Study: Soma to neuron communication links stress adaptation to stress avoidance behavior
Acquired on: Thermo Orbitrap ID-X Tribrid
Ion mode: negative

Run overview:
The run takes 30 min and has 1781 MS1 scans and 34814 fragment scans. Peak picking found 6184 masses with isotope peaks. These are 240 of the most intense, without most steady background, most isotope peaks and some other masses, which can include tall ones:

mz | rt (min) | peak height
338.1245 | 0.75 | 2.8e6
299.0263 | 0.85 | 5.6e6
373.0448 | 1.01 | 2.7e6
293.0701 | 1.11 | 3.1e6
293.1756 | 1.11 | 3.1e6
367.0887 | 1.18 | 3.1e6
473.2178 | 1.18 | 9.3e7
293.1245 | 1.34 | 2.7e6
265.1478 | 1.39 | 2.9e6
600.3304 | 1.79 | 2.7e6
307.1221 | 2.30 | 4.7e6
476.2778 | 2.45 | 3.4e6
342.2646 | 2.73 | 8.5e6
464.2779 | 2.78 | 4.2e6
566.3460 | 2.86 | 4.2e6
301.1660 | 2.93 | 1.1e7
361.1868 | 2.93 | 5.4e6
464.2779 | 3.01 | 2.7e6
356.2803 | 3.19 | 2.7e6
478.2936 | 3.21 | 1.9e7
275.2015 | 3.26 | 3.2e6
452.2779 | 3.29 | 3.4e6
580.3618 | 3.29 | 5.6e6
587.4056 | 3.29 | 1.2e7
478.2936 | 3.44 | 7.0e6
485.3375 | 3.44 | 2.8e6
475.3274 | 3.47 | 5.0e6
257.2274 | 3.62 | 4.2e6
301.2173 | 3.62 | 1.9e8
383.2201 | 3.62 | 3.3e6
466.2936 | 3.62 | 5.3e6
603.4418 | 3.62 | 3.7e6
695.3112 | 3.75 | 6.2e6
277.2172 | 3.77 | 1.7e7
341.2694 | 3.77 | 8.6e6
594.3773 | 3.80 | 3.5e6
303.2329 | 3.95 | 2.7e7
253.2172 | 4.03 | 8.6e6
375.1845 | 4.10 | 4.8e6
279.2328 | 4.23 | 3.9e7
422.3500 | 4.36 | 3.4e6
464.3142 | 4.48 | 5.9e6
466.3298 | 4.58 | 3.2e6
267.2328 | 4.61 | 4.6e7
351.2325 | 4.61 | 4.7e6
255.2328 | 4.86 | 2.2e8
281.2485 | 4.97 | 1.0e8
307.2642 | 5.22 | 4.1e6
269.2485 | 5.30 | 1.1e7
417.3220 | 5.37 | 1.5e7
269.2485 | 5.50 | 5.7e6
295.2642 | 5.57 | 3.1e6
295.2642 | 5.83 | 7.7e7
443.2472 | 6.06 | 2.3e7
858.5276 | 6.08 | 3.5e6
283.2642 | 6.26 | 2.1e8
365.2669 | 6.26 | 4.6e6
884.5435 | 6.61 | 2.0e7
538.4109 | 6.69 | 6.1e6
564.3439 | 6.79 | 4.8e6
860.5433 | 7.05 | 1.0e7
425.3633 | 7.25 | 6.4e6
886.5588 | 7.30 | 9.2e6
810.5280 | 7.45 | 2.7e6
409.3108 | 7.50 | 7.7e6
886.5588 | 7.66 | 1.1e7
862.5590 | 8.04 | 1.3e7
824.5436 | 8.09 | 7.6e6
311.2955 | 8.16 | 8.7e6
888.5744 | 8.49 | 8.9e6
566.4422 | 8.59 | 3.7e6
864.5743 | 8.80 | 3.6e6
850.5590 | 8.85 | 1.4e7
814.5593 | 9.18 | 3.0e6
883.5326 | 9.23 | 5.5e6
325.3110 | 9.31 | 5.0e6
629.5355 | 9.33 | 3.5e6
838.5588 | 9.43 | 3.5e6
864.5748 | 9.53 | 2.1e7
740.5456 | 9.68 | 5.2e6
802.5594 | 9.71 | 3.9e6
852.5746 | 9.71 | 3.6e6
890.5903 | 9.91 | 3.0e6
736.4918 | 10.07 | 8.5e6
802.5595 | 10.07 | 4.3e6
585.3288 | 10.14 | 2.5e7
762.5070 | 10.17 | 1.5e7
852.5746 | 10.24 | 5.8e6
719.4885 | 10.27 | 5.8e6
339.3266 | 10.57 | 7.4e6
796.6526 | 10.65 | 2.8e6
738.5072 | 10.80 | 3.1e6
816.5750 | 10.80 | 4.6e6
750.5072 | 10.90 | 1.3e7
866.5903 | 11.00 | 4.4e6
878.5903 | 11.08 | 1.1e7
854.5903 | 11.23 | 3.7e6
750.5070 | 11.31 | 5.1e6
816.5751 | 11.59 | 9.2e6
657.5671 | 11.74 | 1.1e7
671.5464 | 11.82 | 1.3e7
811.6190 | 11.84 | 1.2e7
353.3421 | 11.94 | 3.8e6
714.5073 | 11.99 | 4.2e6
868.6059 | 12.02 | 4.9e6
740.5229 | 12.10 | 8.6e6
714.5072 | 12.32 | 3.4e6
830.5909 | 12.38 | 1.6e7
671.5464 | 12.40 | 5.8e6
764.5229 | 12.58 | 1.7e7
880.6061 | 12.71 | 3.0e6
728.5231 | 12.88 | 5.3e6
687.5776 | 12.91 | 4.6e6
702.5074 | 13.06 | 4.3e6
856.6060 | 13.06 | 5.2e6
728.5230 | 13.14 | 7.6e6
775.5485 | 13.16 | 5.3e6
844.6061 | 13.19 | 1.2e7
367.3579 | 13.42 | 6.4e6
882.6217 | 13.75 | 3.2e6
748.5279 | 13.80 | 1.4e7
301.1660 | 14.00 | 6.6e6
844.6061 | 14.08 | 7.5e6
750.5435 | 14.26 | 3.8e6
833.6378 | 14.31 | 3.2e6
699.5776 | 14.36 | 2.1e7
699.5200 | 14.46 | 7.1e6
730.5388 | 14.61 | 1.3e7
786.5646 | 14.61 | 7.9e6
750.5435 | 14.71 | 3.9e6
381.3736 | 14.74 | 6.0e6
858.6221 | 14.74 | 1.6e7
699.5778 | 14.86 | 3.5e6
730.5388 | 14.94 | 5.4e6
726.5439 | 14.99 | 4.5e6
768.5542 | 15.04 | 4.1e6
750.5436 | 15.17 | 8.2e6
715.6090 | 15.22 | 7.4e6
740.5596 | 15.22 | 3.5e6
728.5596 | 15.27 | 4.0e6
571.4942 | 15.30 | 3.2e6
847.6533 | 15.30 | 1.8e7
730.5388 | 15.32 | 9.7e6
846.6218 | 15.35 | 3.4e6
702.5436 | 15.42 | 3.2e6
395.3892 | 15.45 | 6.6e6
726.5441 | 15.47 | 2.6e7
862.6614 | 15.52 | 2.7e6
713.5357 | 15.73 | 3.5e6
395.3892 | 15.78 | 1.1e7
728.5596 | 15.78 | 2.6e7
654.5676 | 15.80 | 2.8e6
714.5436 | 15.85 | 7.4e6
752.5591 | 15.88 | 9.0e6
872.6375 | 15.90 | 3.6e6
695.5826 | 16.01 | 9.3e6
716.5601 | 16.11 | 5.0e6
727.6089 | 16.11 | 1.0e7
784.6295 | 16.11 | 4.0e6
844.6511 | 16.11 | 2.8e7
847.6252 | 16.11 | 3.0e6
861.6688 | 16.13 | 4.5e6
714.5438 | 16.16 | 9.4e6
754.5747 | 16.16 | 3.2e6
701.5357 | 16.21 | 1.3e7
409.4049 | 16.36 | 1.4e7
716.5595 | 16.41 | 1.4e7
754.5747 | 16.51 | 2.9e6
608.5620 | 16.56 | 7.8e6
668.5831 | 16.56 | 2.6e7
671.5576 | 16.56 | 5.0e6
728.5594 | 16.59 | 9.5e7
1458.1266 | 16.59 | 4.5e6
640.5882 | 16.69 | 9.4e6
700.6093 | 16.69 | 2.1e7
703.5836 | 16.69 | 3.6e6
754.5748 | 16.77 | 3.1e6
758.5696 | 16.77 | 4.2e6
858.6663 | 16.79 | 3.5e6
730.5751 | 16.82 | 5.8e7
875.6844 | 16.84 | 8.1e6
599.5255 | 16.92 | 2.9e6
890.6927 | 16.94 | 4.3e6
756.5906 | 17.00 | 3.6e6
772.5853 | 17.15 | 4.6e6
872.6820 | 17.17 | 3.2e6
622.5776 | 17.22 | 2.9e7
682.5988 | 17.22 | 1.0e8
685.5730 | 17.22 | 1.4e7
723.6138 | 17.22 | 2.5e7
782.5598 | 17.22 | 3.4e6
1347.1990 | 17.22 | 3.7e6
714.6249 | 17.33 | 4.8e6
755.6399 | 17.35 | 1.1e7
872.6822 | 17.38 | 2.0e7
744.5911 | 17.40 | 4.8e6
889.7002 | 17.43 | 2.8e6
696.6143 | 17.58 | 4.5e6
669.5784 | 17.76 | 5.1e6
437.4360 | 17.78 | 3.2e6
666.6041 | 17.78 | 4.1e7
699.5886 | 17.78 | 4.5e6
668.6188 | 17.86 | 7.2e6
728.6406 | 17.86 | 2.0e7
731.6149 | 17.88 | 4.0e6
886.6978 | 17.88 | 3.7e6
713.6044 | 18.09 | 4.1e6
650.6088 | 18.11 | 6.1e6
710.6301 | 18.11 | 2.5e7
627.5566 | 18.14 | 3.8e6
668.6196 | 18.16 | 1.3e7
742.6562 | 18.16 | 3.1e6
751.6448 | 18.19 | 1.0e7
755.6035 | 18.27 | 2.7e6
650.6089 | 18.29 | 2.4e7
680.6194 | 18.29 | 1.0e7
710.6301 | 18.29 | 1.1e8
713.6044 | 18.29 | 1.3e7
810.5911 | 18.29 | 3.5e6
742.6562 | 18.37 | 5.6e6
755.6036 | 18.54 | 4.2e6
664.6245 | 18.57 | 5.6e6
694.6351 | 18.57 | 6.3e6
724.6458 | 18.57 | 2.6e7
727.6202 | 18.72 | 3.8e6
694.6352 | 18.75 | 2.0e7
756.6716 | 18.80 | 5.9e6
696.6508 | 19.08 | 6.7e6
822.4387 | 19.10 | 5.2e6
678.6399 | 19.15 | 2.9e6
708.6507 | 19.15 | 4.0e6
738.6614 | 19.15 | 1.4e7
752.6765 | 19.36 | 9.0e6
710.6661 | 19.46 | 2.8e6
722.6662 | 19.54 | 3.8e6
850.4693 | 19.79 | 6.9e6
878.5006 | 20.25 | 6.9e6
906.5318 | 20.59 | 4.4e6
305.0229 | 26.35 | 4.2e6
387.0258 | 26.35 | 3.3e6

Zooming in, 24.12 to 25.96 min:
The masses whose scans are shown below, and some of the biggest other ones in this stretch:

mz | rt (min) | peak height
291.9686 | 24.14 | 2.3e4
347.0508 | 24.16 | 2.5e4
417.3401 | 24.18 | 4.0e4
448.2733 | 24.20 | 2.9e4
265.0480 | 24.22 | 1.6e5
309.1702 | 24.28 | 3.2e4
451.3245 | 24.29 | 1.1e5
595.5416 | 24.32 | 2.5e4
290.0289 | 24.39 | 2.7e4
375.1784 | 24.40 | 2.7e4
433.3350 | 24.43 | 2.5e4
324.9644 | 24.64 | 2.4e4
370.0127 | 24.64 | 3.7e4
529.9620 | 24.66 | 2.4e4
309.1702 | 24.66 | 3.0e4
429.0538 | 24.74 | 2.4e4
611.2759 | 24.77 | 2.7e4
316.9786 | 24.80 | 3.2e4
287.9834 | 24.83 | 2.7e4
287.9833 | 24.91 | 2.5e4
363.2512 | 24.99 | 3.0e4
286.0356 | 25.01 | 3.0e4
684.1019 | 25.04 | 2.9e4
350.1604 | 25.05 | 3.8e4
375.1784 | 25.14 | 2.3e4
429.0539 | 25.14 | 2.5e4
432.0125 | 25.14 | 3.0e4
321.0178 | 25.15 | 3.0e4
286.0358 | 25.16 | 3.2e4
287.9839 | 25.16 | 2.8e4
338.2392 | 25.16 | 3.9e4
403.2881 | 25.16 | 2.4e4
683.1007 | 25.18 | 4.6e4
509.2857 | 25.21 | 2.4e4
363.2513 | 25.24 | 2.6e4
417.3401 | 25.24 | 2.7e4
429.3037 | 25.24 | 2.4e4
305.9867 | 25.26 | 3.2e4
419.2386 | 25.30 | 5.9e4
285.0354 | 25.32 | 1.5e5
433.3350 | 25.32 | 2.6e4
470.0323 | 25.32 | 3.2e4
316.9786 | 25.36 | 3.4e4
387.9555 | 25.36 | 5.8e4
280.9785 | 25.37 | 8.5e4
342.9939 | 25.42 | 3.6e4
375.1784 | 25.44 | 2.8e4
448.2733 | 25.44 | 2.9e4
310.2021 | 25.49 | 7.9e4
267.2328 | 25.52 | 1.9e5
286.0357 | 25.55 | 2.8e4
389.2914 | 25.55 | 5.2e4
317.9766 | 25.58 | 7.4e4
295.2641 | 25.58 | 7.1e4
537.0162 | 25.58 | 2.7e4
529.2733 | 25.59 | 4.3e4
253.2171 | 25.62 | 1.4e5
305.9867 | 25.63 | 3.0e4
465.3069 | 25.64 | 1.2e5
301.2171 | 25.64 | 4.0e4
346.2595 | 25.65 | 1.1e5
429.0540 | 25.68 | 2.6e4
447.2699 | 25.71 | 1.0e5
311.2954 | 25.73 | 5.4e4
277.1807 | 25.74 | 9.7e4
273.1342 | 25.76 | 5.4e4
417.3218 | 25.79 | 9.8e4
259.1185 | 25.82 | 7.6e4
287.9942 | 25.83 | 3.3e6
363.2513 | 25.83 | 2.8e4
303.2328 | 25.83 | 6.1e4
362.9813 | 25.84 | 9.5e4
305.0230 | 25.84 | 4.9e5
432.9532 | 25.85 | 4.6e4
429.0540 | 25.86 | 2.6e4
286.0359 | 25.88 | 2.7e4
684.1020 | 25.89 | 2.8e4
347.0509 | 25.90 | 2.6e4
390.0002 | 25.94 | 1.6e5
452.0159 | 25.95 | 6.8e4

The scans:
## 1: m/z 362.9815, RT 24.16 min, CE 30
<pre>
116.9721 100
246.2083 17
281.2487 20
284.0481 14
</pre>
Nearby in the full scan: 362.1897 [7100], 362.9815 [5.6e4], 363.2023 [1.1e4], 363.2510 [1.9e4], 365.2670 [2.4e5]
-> Reads as salt cluster ion (C8H12O8ClNa4-). A better scan would help confirm this.

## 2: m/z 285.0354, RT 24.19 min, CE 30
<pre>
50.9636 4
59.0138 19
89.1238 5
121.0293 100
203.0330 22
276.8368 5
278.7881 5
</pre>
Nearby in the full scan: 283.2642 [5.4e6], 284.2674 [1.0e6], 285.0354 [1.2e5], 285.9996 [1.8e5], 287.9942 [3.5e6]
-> Formula candidates: C10H9N2O8-, score 0.09. The spectrum may be mixed.

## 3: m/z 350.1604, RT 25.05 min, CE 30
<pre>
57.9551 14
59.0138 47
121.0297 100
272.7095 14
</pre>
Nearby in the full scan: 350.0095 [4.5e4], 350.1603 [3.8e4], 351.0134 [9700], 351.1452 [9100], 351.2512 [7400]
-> Ion formula C18H24NO6-; adduct and structure open.
Peaks:
59.0138 = C2H3O2-
121.0297 = C7H5O2-

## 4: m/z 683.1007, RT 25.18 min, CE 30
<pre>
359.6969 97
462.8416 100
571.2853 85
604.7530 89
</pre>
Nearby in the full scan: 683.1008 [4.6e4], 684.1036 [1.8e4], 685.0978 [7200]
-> Reads as inorganic or metal-containing ion.

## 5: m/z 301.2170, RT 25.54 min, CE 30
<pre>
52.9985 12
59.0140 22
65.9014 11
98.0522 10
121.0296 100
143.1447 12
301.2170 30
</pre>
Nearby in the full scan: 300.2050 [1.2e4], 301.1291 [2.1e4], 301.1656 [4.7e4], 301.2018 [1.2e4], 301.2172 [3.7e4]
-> Ion formula C20H29O2-; adduct and structure open.
Peaks:
59.0140 = C2H3O2-
121.0296 = C7H5O2-
143.1447 = C9H19O-
301.2170 = precursor

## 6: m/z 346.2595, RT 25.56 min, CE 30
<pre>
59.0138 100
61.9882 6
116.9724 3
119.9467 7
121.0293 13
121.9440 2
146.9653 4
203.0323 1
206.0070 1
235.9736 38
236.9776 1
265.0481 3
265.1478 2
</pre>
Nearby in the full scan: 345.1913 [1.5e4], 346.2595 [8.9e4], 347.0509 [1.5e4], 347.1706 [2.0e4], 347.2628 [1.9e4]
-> Ion formula C18H36NO5-; adduct and structure open.
Candidates for C16H33NO3 [M+CH3COO]-, with the chance of each:
Lauryl diethanolamide, CCCCCCCCCCCC(=O)N(CCO)CCO (0.28)
N-[2-(2-hydroxyethoxy)ethyl]dodecanamide, CCCCCCCCCCCC(=O)NCCOCCO (0.04)
something else (0.68)
Peaks:
59.0138 = C2H3O2-
121.0293 = C7H5O2-

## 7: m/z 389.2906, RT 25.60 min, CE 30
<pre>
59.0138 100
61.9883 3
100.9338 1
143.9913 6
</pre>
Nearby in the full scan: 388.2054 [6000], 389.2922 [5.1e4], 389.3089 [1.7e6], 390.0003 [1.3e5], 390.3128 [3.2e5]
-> Ion formula C21H41O6-; adduct and structure open.
Peaks:
59.0138 = C2H3O2-

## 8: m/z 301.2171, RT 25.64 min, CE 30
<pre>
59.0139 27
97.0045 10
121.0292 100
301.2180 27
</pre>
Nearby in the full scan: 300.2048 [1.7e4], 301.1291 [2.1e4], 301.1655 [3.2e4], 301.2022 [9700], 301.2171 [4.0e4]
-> Ion formula C20H29O2-; adduct and structure open.
Peaks:
59.0139 = C2H3O2-
121.0292 = C7H5O2-
301.2180 = precursor

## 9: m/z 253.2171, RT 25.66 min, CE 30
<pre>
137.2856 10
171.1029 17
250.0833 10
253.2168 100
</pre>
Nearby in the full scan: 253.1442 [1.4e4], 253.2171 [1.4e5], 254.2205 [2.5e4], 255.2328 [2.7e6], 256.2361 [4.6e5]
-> Ion formula C16H29O2-; adduct and structure open. A better scan would help confirm this.

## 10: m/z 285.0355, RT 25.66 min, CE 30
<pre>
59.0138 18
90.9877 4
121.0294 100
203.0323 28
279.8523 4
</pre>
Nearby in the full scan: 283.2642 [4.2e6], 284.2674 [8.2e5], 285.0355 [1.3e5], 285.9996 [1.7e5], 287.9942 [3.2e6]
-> Formula candidates: C10H9N2O8-, score 0.09. The spectrum may be mixed.

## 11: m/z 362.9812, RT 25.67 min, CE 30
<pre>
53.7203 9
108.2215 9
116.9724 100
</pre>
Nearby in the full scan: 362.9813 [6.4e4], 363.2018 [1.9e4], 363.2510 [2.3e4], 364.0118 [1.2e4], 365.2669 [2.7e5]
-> Reads as salt cluster ion (C8H12O8ClNa4-). A better scan would help confirm this.

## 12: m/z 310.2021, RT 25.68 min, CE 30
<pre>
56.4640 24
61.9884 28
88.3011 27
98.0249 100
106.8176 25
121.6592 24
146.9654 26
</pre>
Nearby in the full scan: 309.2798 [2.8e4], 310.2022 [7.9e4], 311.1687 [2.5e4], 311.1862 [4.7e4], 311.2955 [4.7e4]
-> Ion formula C17H28NO4-; adduct and structure open. A better scan would help confirm this.
Peaks:
98.0249 = C4H4NO2-

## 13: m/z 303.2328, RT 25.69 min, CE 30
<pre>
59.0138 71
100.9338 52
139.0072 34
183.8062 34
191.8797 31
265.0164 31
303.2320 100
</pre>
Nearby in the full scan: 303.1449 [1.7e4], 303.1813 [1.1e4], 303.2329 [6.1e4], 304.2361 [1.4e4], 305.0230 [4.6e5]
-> Ion formula probably C20H31O2-. Much of the strong signal is not assigned to this ion.

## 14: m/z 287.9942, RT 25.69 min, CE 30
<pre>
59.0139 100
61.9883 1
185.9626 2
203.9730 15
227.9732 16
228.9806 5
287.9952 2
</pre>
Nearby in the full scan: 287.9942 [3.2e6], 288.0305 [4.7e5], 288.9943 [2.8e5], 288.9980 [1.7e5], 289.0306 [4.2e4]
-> Mass differences fit C2H4O2 to 227.9732. Formula candidates: C8H8N3O5P2-, score 0.57. The first would be C8H9N3O5P2 as [M-H]-. If C8H8N3O5P2-: fragments: 227.9732 C6H4N3O3P2-, 203.9730 C4H4N3O3P2-, 59.0139 C2H3O2-.

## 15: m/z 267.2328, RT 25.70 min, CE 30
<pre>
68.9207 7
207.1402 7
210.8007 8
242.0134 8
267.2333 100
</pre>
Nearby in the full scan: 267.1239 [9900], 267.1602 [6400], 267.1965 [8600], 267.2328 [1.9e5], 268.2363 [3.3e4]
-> Ion formula probably C17H31O2-. A better scan would help confirm this.

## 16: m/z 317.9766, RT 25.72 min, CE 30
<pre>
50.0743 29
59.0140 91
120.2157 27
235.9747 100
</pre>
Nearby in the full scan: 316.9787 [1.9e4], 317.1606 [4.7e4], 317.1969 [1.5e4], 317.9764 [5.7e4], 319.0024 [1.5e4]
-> Reads as salt cluster ion (C6H11NO8PNaK-). A better scan would help confirm this.

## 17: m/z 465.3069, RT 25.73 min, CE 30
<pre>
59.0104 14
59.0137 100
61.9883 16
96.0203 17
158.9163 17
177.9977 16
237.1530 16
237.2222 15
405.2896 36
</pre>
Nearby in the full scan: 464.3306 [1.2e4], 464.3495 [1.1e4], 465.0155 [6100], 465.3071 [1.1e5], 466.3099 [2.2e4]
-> Unassigned.

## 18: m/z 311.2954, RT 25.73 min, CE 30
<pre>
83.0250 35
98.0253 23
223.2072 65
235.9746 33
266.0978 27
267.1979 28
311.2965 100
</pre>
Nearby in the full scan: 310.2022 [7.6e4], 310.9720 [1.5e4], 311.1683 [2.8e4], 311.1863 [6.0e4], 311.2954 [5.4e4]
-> Ion C20H39O2-, likely [M-H]- of C20H40O2; structure open. The spectrum may be mixed.

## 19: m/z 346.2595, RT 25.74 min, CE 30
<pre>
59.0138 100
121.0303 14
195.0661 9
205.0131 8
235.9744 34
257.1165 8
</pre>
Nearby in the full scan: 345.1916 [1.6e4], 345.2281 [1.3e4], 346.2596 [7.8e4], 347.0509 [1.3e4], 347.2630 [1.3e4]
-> Ion formula C18H36NO5-; adduct and structure open.
Candidates for C16H33NO3 [M+CH3COO]-, with the chance of each:
Lauryl diethanolamide, CCCCCCCCCCCC(=O)N(CCO)CCO (0.28)
N-[2-(2-hydroxyethoxy)ethyl]dodecanamide, CCCCCCCCCCCC(=O)NCCOCCO (0.04)
something else (0.68)
Peaks:
59.0138 = C2H3O2-
121.0303 = C7H5O2-

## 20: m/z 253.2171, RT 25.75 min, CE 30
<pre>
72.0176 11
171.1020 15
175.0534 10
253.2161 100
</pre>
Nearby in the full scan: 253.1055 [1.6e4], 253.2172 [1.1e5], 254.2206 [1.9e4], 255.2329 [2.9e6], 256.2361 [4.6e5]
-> Ion formula probably C16H29O2-.

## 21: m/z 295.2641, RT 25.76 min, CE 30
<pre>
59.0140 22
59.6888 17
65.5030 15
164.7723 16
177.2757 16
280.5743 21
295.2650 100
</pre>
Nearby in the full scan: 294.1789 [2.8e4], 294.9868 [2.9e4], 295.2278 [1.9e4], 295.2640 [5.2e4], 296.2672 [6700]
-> Ion formula probably C19H35O2-. A better scan would help confirm this. The spectrum may be mixed.

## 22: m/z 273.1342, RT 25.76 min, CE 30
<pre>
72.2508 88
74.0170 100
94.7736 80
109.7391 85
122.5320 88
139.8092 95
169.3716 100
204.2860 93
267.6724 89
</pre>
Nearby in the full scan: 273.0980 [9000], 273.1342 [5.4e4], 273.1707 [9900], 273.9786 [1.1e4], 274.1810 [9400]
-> Ion formula probably C13H21O6-. A better scan would help confirm this. Much of the strong signal is not assigned to this ion.

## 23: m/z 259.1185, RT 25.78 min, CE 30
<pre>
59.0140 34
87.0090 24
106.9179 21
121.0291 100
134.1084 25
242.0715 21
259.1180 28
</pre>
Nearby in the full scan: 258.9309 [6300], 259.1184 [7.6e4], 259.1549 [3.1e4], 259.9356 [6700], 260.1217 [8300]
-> Ion formula C12H19O6-; adduct and structure open.
Peaks:
59.0140 = C2H3O2-
87.0090 = C3H3O3-
121.0291 = C7H5O2-
259.1180 = precursor

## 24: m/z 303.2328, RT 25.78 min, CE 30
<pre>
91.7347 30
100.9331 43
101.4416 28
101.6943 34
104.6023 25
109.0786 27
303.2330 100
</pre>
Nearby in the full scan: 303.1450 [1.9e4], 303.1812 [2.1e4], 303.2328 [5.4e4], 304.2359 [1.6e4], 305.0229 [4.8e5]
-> Ion formula probably C20H31O2-. A better scan would help confirm this. Much of the strong signal is not assigned to this ion. The spectrum may be mixed.

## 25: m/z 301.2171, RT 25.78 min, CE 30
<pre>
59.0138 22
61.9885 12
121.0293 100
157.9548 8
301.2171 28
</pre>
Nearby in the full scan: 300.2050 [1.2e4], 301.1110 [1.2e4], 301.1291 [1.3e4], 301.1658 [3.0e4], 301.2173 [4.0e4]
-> Ion formula C20H29O2-; adduct and structure open.
Peaks:
59.0138 = C2H3O2-
121.0293 = C7H5O2-
301.2171 = precursor

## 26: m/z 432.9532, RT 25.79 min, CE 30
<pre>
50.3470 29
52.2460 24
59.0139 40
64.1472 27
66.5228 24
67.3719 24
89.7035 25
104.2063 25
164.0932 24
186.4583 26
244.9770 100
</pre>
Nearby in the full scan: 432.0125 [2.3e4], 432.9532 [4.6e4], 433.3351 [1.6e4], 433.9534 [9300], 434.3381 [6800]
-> Reads as inorganic or metal-containing ion. A better scan would help confirm this.

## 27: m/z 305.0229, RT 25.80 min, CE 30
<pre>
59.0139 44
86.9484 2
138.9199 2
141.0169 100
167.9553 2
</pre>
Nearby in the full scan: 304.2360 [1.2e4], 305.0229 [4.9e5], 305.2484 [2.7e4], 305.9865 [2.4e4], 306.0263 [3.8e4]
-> Reads as salt cluster ion (C8H12O8Na3-). A better scan would help confirm this.

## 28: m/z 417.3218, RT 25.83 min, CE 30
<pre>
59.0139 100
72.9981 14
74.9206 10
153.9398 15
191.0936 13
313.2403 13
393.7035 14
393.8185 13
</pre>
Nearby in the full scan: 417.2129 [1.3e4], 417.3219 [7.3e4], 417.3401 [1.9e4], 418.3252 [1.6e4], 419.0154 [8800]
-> Ion formula probably C23H45O6-.
Peaks:
59.0139 = C2H3O2-

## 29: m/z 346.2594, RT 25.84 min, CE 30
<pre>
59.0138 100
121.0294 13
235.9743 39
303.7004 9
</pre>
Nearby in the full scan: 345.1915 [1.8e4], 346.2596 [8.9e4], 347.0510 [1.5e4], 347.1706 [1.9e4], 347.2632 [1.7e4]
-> Ion formula C18H36NO5-; adduct and structure open.
Candidates for C16H33NO3 [M+CH3COO]-, with the chance of each:
Lauryl diethanolamide, CCCCCCCCCCCC(=O)N(CCO)CCO (0.28)
N-[2-(2-hydroxyethoxy)ethyl]dodecanamide, CCCCCCCCCCCC(=O)NCCOCCO (0.04)
something else (0.68)
Peaks:
59.0138 = C2H3O2-
121.0294 = C7H5O2-

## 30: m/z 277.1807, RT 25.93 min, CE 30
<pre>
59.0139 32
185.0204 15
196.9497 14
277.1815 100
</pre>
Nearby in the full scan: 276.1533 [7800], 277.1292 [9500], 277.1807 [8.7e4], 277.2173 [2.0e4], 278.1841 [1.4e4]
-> Ion formula C17H25O3-; adduct and structure open.
Peaks:
59.0139 = C2H3O2-
277.1815 = precursor

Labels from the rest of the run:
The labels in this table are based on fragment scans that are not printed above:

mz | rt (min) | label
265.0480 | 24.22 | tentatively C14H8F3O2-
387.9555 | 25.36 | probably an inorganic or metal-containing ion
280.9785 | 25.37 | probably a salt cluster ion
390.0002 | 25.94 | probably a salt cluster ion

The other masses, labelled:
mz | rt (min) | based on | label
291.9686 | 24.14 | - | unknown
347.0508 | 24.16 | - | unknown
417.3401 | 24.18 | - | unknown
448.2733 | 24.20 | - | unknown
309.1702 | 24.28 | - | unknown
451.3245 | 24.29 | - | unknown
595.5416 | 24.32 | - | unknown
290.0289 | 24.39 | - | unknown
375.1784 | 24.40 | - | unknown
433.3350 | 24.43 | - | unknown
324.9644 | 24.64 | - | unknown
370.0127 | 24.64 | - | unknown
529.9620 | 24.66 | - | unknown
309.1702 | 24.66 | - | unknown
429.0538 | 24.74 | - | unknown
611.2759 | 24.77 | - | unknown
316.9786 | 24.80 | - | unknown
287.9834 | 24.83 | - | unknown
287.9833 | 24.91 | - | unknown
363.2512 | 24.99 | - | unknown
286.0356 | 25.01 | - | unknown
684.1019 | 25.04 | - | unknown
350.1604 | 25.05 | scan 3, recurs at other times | C18H24NO6- (perhaps background, or a peak's tail)
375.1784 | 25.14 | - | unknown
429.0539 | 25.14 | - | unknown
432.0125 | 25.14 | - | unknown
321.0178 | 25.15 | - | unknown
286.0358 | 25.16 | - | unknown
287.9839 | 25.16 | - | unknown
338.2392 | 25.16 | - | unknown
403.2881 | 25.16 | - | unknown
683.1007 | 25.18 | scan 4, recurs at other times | probably an inorganic or metal-containing ion (perhaps background, or a peak's tail)
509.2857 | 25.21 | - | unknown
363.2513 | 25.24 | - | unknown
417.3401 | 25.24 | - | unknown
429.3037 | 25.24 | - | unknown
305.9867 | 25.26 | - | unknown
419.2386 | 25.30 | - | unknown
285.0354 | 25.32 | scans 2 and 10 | unknown
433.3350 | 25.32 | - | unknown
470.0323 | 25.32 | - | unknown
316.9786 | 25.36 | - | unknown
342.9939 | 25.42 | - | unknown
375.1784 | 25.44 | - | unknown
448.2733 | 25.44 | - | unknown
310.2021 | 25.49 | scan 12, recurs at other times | probably C17H28NO4- (perhaps background, or a peak's tail)
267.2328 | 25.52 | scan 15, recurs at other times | tentatively C17H31O2- (perhaps background, or a peak's tail)
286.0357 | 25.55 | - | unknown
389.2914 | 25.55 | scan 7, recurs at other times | C21H41O6- (perhaps background, or a peak's tail)
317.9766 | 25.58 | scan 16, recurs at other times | probably a salt cluster ion (perhaps background, or a peak's tail)
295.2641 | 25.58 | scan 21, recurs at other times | tentatively C19H35O2- (the spectrum may be mixed) (perhaps background, or a peak's tail)
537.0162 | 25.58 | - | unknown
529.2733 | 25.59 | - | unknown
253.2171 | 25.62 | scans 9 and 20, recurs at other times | probably C16H29O2- (perhaps background, or a peak's tail)
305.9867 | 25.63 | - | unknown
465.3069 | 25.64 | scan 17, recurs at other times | unknown (perhaps background, or a peak's tail)
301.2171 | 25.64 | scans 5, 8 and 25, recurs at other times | C20H29O2- (perhaps background, or a peak's tail)
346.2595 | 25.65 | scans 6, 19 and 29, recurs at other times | C18H36NO5- (perhaps background, or a peak's tail)
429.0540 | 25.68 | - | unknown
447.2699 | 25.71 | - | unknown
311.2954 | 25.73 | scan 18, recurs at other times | probably C20H40O2 [M-H]- (the spectrum may be mixed) (perhaps background, or a peak's tail)
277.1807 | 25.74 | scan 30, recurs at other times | C17H25O3- (perhaps background, or a peak's tail)
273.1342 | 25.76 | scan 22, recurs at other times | tentatively C13H21O6- (the spectrum may be mixed) (perhaps background, or a peak's tail)
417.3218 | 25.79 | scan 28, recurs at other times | tentatively C23H45O6- (perhaps background, or a peak's tail)
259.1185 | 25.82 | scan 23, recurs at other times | C12H19O6- (perhaps background, or a peak's tail)
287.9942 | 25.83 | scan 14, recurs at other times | unknown (perhaps background, or a peak's tail)
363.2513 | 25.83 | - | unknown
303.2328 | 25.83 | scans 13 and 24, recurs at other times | tentatively C20H31O2- (the spectrum may be mixed) (perhaps background, or a peak's tail)
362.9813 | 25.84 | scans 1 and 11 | probably a salt cluster ion
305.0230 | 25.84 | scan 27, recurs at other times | probably a salt cluster ion (perhaps background, or a peak's tail)
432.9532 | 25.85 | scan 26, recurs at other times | probably an inorganic or metal-containing ion (perhaps background, or a peak's tail)
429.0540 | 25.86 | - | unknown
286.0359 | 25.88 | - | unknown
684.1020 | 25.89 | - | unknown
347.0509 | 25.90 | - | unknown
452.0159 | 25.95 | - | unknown